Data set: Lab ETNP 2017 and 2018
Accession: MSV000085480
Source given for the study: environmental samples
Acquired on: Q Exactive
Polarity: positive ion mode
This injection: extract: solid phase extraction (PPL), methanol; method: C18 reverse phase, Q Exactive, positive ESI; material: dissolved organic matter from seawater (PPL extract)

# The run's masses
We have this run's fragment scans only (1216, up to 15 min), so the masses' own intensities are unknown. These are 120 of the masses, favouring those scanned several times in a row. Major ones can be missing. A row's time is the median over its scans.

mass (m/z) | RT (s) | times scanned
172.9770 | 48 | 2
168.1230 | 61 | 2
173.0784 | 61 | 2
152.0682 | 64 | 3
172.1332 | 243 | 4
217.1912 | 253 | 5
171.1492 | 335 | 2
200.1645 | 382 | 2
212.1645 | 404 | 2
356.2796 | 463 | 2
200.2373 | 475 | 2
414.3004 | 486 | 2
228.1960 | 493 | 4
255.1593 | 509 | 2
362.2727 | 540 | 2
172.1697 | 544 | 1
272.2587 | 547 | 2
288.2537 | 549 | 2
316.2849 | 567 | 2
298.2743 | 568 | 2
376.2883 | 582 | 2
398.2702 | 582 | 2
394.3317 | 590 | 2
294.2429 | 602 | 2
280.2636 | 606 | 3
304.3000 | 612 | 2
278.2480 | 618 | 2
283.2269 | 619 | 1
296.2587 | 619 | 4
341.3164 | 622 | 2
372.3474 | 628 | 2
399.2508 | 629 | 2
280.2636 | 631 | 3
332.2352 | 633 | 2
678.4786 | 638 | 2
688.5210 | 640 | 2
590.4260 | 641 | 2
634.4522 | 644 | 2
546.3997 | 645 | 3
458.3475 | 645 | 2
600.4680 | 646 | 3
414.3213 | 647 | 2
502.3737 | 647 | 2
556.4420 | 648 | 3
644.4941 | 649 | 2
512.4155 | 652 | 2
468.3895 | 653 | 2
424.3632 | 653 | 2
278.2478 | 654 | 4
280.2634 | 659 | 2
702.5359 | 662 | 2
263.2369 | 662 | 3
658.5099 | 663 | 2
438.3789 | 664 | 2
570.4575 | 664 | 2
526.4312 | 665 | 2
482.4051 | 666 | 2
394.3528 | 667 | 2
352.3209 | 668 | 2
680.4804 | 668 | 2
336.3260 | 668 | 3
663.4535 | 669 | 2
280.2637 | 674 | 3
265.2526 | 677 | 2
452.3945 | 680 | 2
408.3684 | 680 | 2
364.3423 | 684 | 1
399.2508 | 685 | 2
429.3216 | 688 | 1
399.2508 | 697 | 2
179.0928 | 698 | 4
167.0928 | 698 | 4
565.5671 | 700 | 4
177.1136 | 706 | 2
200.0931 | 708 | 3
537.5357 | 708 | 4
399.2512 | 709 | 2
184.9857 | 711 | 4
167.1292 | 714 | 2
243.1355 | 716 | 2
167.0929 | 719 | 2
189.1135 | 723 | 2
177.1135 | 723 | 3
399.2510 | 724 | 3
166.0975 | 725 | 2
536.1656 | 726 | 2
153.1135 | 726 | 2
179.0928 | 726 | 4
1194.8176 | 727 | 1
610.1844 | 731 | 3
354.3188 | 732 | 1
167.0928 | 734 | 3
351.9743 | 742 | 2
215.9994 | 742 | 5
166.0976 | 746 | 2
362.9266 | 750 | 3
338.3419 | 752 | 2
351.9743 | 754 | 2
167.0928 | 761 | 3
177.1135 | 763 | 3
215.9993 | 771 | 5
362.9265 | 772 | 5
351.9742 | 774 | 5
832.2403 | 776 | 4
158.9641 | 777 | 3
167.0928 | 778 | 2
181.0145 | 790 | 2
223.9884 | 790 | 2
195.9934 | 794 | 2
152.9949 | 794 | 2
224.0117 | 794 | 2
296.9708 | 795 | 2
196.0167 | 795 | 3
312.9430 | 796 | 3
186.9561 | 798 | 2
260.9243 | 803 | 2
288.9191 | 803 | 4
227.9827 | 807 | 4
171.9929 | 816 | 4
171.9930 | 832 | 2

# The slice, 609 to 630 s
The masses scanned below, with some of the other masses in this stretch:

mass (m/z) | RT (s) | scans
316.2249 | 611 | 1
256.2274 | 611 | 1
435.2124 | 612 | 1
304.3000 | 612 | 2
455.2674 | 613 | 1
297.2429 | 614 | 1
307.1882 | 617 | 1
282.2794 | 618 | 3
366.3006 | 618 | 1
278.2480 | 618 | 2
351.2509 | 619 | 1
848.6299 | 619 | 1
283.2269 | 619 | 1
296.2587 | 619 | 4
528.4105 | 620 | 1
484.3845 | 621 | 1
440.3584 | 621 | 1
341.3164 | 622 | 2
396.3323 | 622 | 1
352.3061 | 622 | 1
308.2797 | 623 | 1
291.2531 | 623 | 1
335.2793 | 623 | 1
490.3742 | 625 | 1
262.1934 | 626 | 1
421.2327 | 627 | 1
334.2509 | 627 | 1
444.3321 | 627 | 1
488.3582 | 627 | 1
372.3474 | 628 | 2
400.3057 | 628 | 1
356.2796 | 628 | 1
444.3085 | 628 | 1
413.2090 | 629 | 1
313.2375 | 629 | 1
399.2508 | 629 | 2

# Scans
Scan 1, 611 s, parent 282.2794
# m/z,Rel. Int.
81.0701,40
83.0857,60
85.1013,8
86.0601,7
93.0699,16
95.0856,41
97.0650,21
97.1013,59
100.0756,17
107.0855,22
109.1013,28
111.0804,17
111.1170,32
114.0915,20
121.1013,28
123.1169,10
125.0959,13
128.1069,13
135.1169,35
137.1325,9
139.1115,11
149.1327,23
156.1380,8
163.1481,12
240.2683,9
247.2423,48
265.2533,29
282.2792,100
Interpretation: A weak lead: FA 18:1 amide, C18H35NO, [M+H]+. Confidence 0.52.
Peaks: 81.0701 C6H9+ | 83.0857 C6H11+ | 85.1013 C6H13+ | 86.0601 C4H8NO+ | 93.0699 C7H9+ | 95.0856 C7H11+ | 97.0650 C6H9O+ | 97.1013 C7H13+ | 100.0756 C5H10NO+ | 107.0855 C8H11+ | 109.1013 C8H13+ | 111.0804 C7H11O+ | 111.1170 C8H15+ | 114.0915 C6H12NO+ | 121.1013 C9H13+ | 123.1169 C9H15+ | 125.0959 C8H13O+ | 128.1069 C7H14NO+ | 135.1169 C10H15+ | 137.1325 C10H17+ | 139.1115 C9H15O+ | 149.1327 C11H17+ | 156.1380 C9H18NO+ | 240.2683 C16H34N+ (loss of C2H2O) | 247.2423 C18H31+ (loss of H2O + NH3) | 265.2533 C18H33O+ (loss of NH3) | 282.2792 C18H36NO+ precursor

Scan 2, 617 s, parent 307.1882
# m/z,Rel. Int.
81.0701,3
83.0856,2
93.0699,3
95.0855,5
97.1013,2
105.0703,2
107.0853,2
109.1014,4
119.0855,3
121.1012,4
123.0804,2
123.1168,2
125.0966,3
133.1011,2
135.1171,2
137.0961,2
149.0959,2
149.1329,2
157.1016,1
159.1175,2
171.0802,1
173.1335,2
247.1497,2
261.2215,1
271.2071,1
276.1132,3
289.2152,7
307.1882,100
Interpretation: Likely formula C16H28O4 ([M+Na]+, ion C16H28NaO4+). This scan alone may not settle the call. Confidence 0.81.
Peaks: 81.0701 C6H9+ | 83.0856 C6H11+ | 93.0699 C7H9+ | 95.0855 C7H11+ | 97.1013 C7H13+ | 105.0703 C8H9+ | 107.0853 C8H11+ | 109.1014 C8H13+ | 119.0855 C9H11+ | 121.1012 C9H13+ | 123.0804 C8H11O+ | 123.1168 C9H15+ | 125.0966 C8H13O+ | 133.1011 C10H13+ | 135.1171 C10H15+ | 137.0961 C9H13O+ | 149.0959 C10H13O+ | 149.1329 C11H17+ | 157.1016 C12H13+ | 159.1175 C12H15+ | 173.1335 C13H17+ | 307.1882 C16H28NaO4+ precursor

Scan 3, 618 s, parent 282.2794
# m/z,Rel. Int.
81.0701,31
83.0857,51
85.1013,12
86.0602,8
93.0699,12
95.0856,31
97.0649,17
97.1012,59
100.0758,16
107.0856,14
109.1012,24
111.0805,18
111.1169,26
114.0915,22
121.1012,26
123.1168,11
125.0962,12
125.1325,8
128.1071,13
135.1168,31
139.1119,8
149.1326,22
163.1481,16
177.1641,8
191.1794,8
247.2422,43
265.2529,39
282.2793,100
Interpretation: A weak lead: FA 18:1 amide, C18H35NO, [M+H]+. Confidence 0.52.
Peaks: 81.0701 C6H9+ | 83.0857 C6H11+ | 85.1013 C6H13+ | 86.0602 C4H8NO+ | 93.0699 C7H9+ | 95.0856 C7H11+ | 97.0649 C6H9O+ | 97.1012 C7H13+ | 100.0758 C5H10NO+ | 107.0856 C8H11+ | 109.1012 C8H13+ | 111.0805 C7H11O+ | 111.1169 C8H15+ | 114.0915 C6H12NO+ | 121.1012 C9H13+ | 123.1168 C9H15+ | 125.0962 C8H13O+ | 125.1325 C9H17+ | 128.1071 C7H14NO+ | 135.1168 C10H15+ | 139.1119 C9H15O+ | 149.1326 C11H17+ | 247.2422 C18H31+ (loss of H2O + NH3) | 265.2529 C18H33O+ (loss of NH3) | 282.2793 C18H36NO+ precursor

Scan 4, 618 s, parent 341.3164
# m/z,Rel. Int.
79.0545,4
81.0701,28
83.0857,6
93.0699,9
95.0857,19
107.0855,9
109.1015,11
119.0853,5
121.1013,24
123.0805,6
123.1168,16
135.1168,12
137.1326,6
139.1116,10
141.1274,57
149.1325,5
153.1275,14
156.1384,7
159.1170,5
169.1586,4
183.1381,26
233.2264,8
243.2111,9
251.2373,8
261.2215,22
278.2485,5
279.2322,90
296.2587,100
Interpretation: Formula candidates: C20H41N2O2+ 0.40. Precursor loses C2H7N to 296.2587. Small ions: 156.1384 C9H18NO+, 153.1275 C10H17O+, 149.1325 C11H17+, 141.1274 C9H17O+, 139.1116 C9H15O+, 137.1326 C10H17+, 135.1168 C10H15+, 123.1168 C9H15+, 123.0805 C8H11O+, 121.1013 C9H13+, 119.0853 C9H11+, 109.1015 C8H13+, 107.0855 C8H11+, 95.0857 C7H11+, 93.0699 C7H9+, 83.0857 C6H11+, 81.0701 C6H9+.

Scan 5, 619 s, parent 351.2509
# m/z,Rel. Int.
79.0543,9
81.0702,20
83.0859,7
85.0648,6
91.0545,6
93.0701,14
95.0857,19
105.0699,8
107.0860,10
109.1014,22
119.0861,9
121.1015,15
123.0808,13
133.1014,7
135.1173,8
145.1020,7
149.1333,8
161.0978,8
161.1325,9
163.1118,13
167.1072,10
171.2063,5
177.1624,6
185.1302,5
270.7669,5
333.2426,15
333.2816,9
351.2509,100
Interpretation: Ion formula probably C19H36NaO4+. Confidence 0.81.
Peaks: 79.0543 C6H7+ | 81.0702 C6H9+ | 83.0859 C6H11+ | 85.0648 C5H9O+ | 91.0545 C7H7+ | 93.0701 C7H9+ | 95.0857 C7H11+ | 105.0699 C8H9+ | 107.0860 C8H11+ | 109.1014 C8H13+ | 119.0861 C9H11+ | 121.1015 C9H13+ | 123.0808 C8H11O+ | 133.1014 C10H13+ | 135.1173 C10H15+ | 145.1020 C11H13+ | 149.1333 C11H17+ | 161.1325 C12H17+ | 163.1118 C11H15O+ | 167.1072 C10H15O2+ | 351.2509 C19H36NaO4+ precursor

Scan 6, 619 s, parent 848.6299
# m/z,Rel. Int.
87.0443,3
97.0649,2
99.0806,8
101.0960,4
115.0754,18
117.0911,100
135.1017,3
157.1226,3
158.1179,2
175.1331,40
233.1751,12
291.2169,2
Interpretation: [M+NH4]+ of C42H86O15, probably CC(O)COC(C)COC(C)COC(C)COC(C)COC(C)COC(C)COC(C)COC(C)COC(C)COC(C)COC(C)COC(C)COC(C)CO. Confidence 0.78. Likely class: Organooxygen compounds.
Peaks: 99.0806 C6H11O+ | 101.0960 C6H13O+ | 115.0754 C6H11O2+ | 117.0911 C6H13O2+ | 175.1331 C9H19O3+ | 233.1751 C12H25O4+
Chance of each structure for C42H86O15 [M+NH4]+: CC(O)COC(C)COC(C)COC(C)COC(C)COC(C)COC(C)COC(C)COC(C)COC(C)COC(C)COC(C)COC(C)COC(C)CO: 0.78 | other: 0.22

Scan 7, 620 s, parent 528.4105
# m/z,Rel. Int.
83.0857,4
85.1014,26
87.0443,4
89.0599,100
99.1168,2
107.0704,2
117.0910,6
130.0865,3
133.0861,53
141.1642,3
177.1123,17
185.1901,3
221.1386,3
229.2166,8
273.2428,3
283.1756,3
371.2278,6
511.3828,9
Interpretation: [M+NH4]+ of C26H54O9; a weak lead is CCCCCCCCCCOCCOCCOCCOCCOCCOCCOCCOCCO or something close to it. Confidence 0.70. Likely class: Organooxygen compounds.
Peaks: 85.1014 C6H13+ | 87.0443 C4H7O2+ | 89.0599 C4H9O2+ | 117.0910 C6H13O2+ | 133.0861 C6H13O3+ | 177.1123 C8H17O4+ | 229.2166 C14H29O2+ | 371.2278 C16H35O9+ | 511.3828 C26H55O9+ (loss of NH3)

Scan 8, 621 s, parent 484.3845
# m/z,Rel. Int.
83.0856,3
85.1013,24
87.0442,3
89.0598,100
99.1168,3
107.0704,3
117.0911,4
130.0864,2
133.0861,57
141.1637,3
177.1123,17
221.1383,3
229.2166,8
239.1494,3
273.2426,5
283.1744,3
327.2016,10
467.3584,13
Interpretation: [M+NH4]+ of C24H50O8; a weak lead is CCCCCCCCCCOCCOCCOCCOCCOCCOCCOCCO or something close to it. Confidence 0.66. Likely class: Organooxygen compounds.
Peaks: 85.1013 C6H13+ | 89.0598 C4H9O2+ | 117.0911 C6H13O2+ | 133.0861 C6H13O3+ | 177.1123 C8H17O4+ | 229.2166 C14H29O2+ | 327.2016 C14H31O8+ | 467.3584 C24H51O8+ (loss of NH3)

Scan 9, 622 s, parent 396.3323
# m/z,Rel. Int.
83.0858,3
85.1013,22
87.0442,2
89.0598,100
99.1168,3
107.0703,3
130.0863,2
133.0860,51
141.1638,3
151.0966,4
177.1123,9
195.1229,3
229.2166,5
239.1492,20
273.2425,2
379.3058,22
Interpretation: [M+NH4]+ of C20H42O6; a weak lead is 2-[2-[2-[2-(2-decoxyethoxy)ethoxy]ethoxy]ethoxy]ethanol, CCCCCCCCCCOCCOCCOCCOCCOCCO or something close to it. Confidence 0.51. Likely class: Organooxygen compounds.
Peaks: 85.1013 C6H13+ | 89.0598 C4H9O2+ | 133.0860 C6H13O3+ | 177.1123 C8H17O4+ | 239.1492 C10H23O6+ | 379.3058 C20H43O6+ (loss of NH3)

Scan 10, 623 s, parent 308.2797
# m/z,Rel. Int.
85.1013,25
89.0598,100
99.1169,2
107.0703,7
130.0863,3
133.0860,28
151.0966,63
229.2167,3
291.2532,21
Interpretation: [M+NH4]+ of C16H34O4; a weak lead is 2-[2-(2-decoxyethoxy)ethoxy]ethanol, CCCCCCCCCCOCCOCCOCCO or something close to it. Confidence 0.56.
Peaks: 85.1013 C6H13+ | 107.0703 C4H11O3+ | 151.0966 C6H15O4+ | 291.2532 C16H35O4+ (loss of NH3)

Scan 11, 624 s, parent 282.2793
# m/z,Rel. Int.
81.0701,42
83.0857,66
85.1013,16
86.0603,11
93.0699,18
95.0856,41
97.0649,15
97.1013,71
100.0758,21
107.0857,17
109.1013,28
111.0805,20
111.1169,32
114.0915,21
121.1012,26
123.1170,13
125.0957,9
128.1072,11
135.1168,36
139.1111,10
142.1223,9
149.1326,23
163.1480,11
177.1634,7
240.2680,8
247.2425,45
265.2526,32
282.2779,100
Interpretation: A weak lead: FA 18:1 amide, C18H35NO, [M+H]+. Confidence 0.52.
Peaks: 81.0701 C6H9+ | 83.0857 C6H11+ | 85.1013 C6H13+ | 86.0603 C4H8NO+ | 93.0699 C7H9+ | 95.0856 C7H11+ | 97.0649 C6H9O+ | 97.1013 C7H13+ | 100.0758 C5H10NO+ | 107.0857 C8H11+ | 109.1013 C8H13+ | 111.0805 C7H11O+ | 111.1169 C8H15+ | 114.0915 C6H12NO+ | 121.1012 C9H13+ | 123.1170 C9H15+ | 125.0957 C8H13O+ | 128.1072 C7H14NO+ | 135.1168 C10H15+ | 139.1111 C9H15O+ | 142.1223 C8H16NO+ | 149.1326 C11H17+ | 240.2680 C16H34N+ (loss of C2H2O) | 247.2425 C18H31+ (loss of H2O + NH3) | 265.2526 C18H33O+ (loss of NH3) | 282.2779 C18H36NO+ precursor

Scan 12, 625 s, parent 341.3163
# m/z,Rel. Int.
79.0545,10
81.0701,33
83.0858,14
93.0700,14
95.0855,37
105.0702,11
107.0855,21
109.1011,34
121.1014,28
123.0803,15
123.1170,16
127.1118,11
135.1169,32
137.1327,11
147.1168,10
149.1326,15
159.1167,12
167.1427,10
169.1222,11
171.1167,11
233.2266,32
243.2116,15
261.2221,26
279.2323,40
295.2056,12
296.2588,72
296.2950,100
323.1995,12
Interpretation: Formula candidates: C20H41N2O2+ 0.88. Top candidate: [M+H]+ of C20H40N2O2. If C20H41N2O2+: peaks explained: 296.2950 C19H38NO+, 296.2588 C18H34NO2+, 233.2266 C17H29+, 171.1167 C13H15+, 169.1222 C10H17O2+, 167.1427 C11H19O+, 159.1167 C12H15+, 149.1326 C11H17+, 147.1168 C11H15+, 137.1327 C10H17+, 135.1169 C10H15+, 127.1118 C8H15O+, 123.1170 C9H15+, 123.0803 C8H11O+, 121.1014 C9H13+, 109.1011 C8H13+, 107.0855 C8H11+, 105.0702 C8H9+, 95.0855 C7H11+, 93.0700 C7H9+, 83.0858 C6H11+, 81.0701 C6H9+, 79.0545 C6H7+. Precursor loses CH3NO to 296.2950, C2H7N to 296.2588.

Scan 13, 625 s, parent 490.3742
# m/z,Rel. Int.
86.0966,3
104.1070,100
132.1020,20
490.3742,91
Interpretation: Likely LDGCC 16:0, CCCCCCCCCCCCCCCC(=O)OCC(O)COC(OCC[N+](C)(C)C)C(=O)[O-] or a close isomer (C26H51NO7, [M+H]+). Confidence 0.84.
Peaks: 104.1070 C5H14NO+ | 132.1020 C6H14NO2+ | 490.3742 C26H52NO7+ precursor

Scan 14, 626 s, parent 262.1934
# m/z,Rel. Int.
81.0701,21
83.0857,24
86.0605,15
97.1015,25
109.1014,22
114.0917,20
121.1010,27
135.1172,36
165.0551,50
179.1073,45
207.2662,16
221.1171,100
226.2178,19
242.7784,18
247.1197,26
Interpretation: Precursor loses HCl to 226.2178. Small ions: 135.1172 C10H15+, 114.0917 C6H12NO+, 109.1014 C8H13+, 97.1015 C7H13+, 86.0605 C4H8NO+, 83.0857 C6H11+, 81.0701 C6H9+.

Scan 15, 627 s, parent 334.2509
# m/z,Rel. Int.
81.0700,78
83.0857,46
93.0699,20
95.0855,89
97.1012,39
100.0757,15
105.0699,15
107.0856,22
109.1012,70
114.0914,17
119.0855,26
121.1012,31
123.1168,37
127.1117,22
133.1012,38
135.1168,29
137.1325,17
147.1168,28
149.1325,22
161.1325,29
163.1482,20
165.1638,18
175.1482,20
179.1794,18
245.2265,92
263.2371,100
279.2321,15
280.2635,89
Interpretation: Formula candidates: C17H37NO3P+ 0.17. Small ions: 165.1638 C12H21+, 163.1482 C12H19+, 161.1325 C12H17+, 149.1325 C11H17+, 147.1168 C11H15+, 137.1325 C10H17+, 135.1168 C10H15+, 133.1012 C10H13+, 127.1117 C8H15O+, 123.1168 C9H15+, 121.1012 C9H13+, 119.0855 C9H11+, 114.0914 C6H12NO+, 109.1012 C8H13+, 107.0856 C8H11+, 105.0699 C8H9+, 100.0757 C5H10NO+, 97.1012 C7H13+, 95.0855 C7H11+, 93.0699 C7H9+, 83.0857 C6H11+, 81.0700 C6H9+.

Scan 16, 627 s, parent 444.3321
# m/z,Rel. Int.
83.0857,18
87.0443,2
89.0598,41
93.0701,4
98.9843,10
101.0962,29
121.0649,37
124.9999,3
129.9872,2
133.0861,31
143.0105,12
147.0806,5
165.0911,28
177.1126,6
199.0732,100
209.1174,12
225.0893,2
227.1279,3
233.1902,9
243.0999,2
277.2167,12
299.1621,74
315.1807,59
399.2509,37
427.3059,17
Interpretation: The ion is C24H46NO6+. Confidence 1.00. Likely class: Benzene and substituted derivatives.
Peaks: 83.0857 C6H11+ | 93.0701 C7H9+ | 101.0962 C6H13O+ | 121.0649 C8H9O+ | 147.0806 C10H11O+ | 165.0911 C10H13O2+ | 209.1174 C12H17O3+ | 233.1902 C16H25O+ | 315.1807 C16H27O6+ | 427.3059 C24H43O6+ (loss of NH3)

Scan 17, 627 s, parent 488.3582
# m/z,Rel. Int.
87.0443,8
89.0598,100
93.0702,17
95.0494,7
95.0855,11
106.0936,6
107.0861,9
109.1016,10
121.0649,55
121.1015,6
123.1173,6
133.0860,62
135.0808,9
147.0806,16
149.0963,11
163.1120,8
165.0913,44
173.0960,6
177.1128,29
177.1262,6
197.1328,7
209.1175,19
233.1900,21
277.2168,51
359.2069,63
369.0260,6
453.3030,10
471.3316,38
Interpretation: [M+NH4]+ of C26H46O7, probably CC(C)(C)CC(C)(C)c1ccc(OCCOCCOCCOCCOCCOCCO)cc1. Confidence 0.76.
Peaks: 87.0443 C4H7O2+ | 93.0702 C7H9+ | 95.0494 C6H7O+ | 95.0855 C7H11+ | 107.0861 C8H11+ | 109.1016 C8H13+ | 121.0649 C8H9O+ | 121.1015 C9H13+ | 123.1173 C9H15+ | 135.0808 C9H11O+ | 147.0806 C10H11O+ | 149.0963 C10H13O+ | 163.1120 C11H15O+ | 165.0913 C10H13O2+ | 173.0960 C12H13O+ | 197.1328 C15H17+ | 209.1175 C12H17O3+ | 233.1900 C16H25O+ (*CCOc1ccc(C(C)(C)CC(C)(C)C)cc1) | 359.2069 C18H31O7+ (*c1ccc(OCCOCCOCCOCCOCCOCCO)cc1) | 471.3316 C26H47O7+ (loss of NH3)
Chance of each structure for C26H46O7 [M+NH4]+: CC(C)(C)CC(C)(C)c1ccc(OCCOCCOCCOCCOCCOCCO)cc1: 0.76 | other: 0.24

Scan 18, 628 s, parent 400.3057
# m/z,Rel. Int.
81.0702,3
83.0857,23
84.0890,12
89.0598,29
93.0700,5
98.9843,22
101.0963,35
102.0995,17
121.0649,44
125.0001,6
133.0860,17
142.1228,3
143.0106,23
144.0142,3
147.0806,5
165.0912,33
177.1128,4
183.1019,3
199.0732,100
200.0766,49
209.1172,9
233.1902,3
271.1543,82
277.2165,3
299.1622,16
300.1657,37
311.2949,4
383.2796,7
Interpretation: Likely formula C22H38O5 ([M+NH4]+, ion C22H42NO5+). Much of the strong signal is not assigned to this ion.

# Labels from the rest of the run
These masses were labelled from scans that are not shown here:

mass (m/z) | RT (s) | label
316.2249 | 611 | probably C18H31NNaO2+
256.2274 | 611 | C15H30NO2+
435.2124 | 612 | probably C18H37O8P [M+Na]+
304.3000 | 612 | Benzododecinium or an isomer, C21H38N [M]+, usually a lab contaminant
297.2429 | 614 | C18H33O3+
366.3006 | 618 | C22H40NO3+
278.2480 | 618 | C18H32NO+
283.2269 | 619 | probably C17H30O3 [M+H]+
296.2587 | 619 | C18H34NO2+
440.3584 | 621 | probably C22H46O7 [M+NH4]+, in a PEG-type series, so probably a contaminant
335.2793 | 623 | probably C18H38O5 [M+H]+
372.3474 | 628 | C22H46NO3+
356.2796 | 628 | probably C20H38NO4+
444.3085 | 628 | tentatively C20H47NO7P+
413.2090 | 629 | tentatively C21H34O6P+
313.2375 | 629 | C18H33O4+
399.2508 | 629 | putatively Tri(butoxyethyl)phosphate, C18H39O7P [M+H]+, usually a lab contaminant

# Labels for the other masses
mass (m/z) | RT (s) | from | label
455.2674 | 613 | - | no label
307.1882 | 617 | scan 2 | probably C16H28O4 [M+Na]+
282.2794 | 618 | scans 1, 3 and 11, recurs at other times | tentatively FA 18:1 amide, C18H35NO [M+H]+, usually a lab contaminant (perhaps background, or a peak's tail)
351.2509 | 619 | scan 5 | tentatively C19H36NaO4+
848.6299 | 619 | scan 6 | likely CC(O)COC(C)COC(C)COC(C)COC(C)COC(C)COC(C)COC(C)COC(C)COC(C)COC(C)COC(C)COC(C)COC(C)CO, C42H86O15 [M+NH4]+, usually a lab contaminant
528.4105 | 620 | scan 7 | tentatively CCCCCCCCCCOCCOCCOCCOCCOCCOCCOCCOCCO or an isomer, C26H54O9 [M+NH4]+, usually a lab contaminant
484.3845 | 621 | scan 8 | tentatively CCCCCCCCCCOCCOCCOCCOCCOCCOCCOCCO or an isomer, C24H50O8 [M+NH4]+, usually a lab contaminant
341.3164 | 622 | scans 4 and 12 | no label
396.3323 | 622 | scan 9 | tentatively 2-[2-[2-[2-(2-decoxyethoxy)ethoxy]ethoxy]ethoxy]ethanol or an isomer, C20H42O6 [M+NH4]+, usually a lab contaminant
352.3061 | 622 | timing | probably [M+NH4]+ of the molecule that gives 335.2793 (C18H38O5)
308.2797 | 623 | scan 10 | tentatively 2-[2-(2-decoxyethoxy)ethoxy]ethanol or an isomer, C16H34O4 [M+NH4]+, usually a lab contaminant
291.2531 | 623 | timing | probably [M+H]+ of the molecule that gives 308.2797 (tentatively 2-[2-(2-decoxyethoxy)ethoxy]ethanol or an isomer), usually a lab contaminant
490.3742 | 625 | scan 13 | likely LDGCC 16:0 or an isomer, C26H51NO7 [M+H]+
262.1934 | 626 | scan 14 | no label
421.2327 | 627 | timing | probably [M+Na]+ of the molecule that gives 399.2508 (putatively Tri(butoxyethyl)phosphate), usually a lab contaminant
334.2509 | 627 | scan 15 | no label
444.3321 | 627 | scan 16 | C24H46NO6+
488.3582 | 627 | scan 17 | likely CC(C)(C)CC(C)(C)c1ccc(OCCOCCOCCOCCOCCOCCO)cc1, C26H46O7 [M+NH4]+, usually a lab contaminant
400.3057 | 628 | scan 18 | probably C22H38O5 [M+NH4]+ (the spectrum may be mixed)

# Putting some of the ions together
- At 623 s, 2 masses probably come from one molecule, tentatively 2-[2-(2-decoxyethoxy)ethoxy]ethanol or an isomer (C16H34O4), usually a lab contaminant: 308.2797 [M+NH4]+ and 291.2531 [M+H]+.
- At 623 s, 2 masses probably come from one molecule, C18H38O5: 335.2793 [M+H]+ and 352.3061 [M+NH4]+.
- At 629 s, 2 masses probably come from one molecule, putatively Tri(butoxyethyl)phosphate (C18H39O7P), usually a lab contaminant: 399.2508 [M+H]+ and 421.2327 [M+Na]+.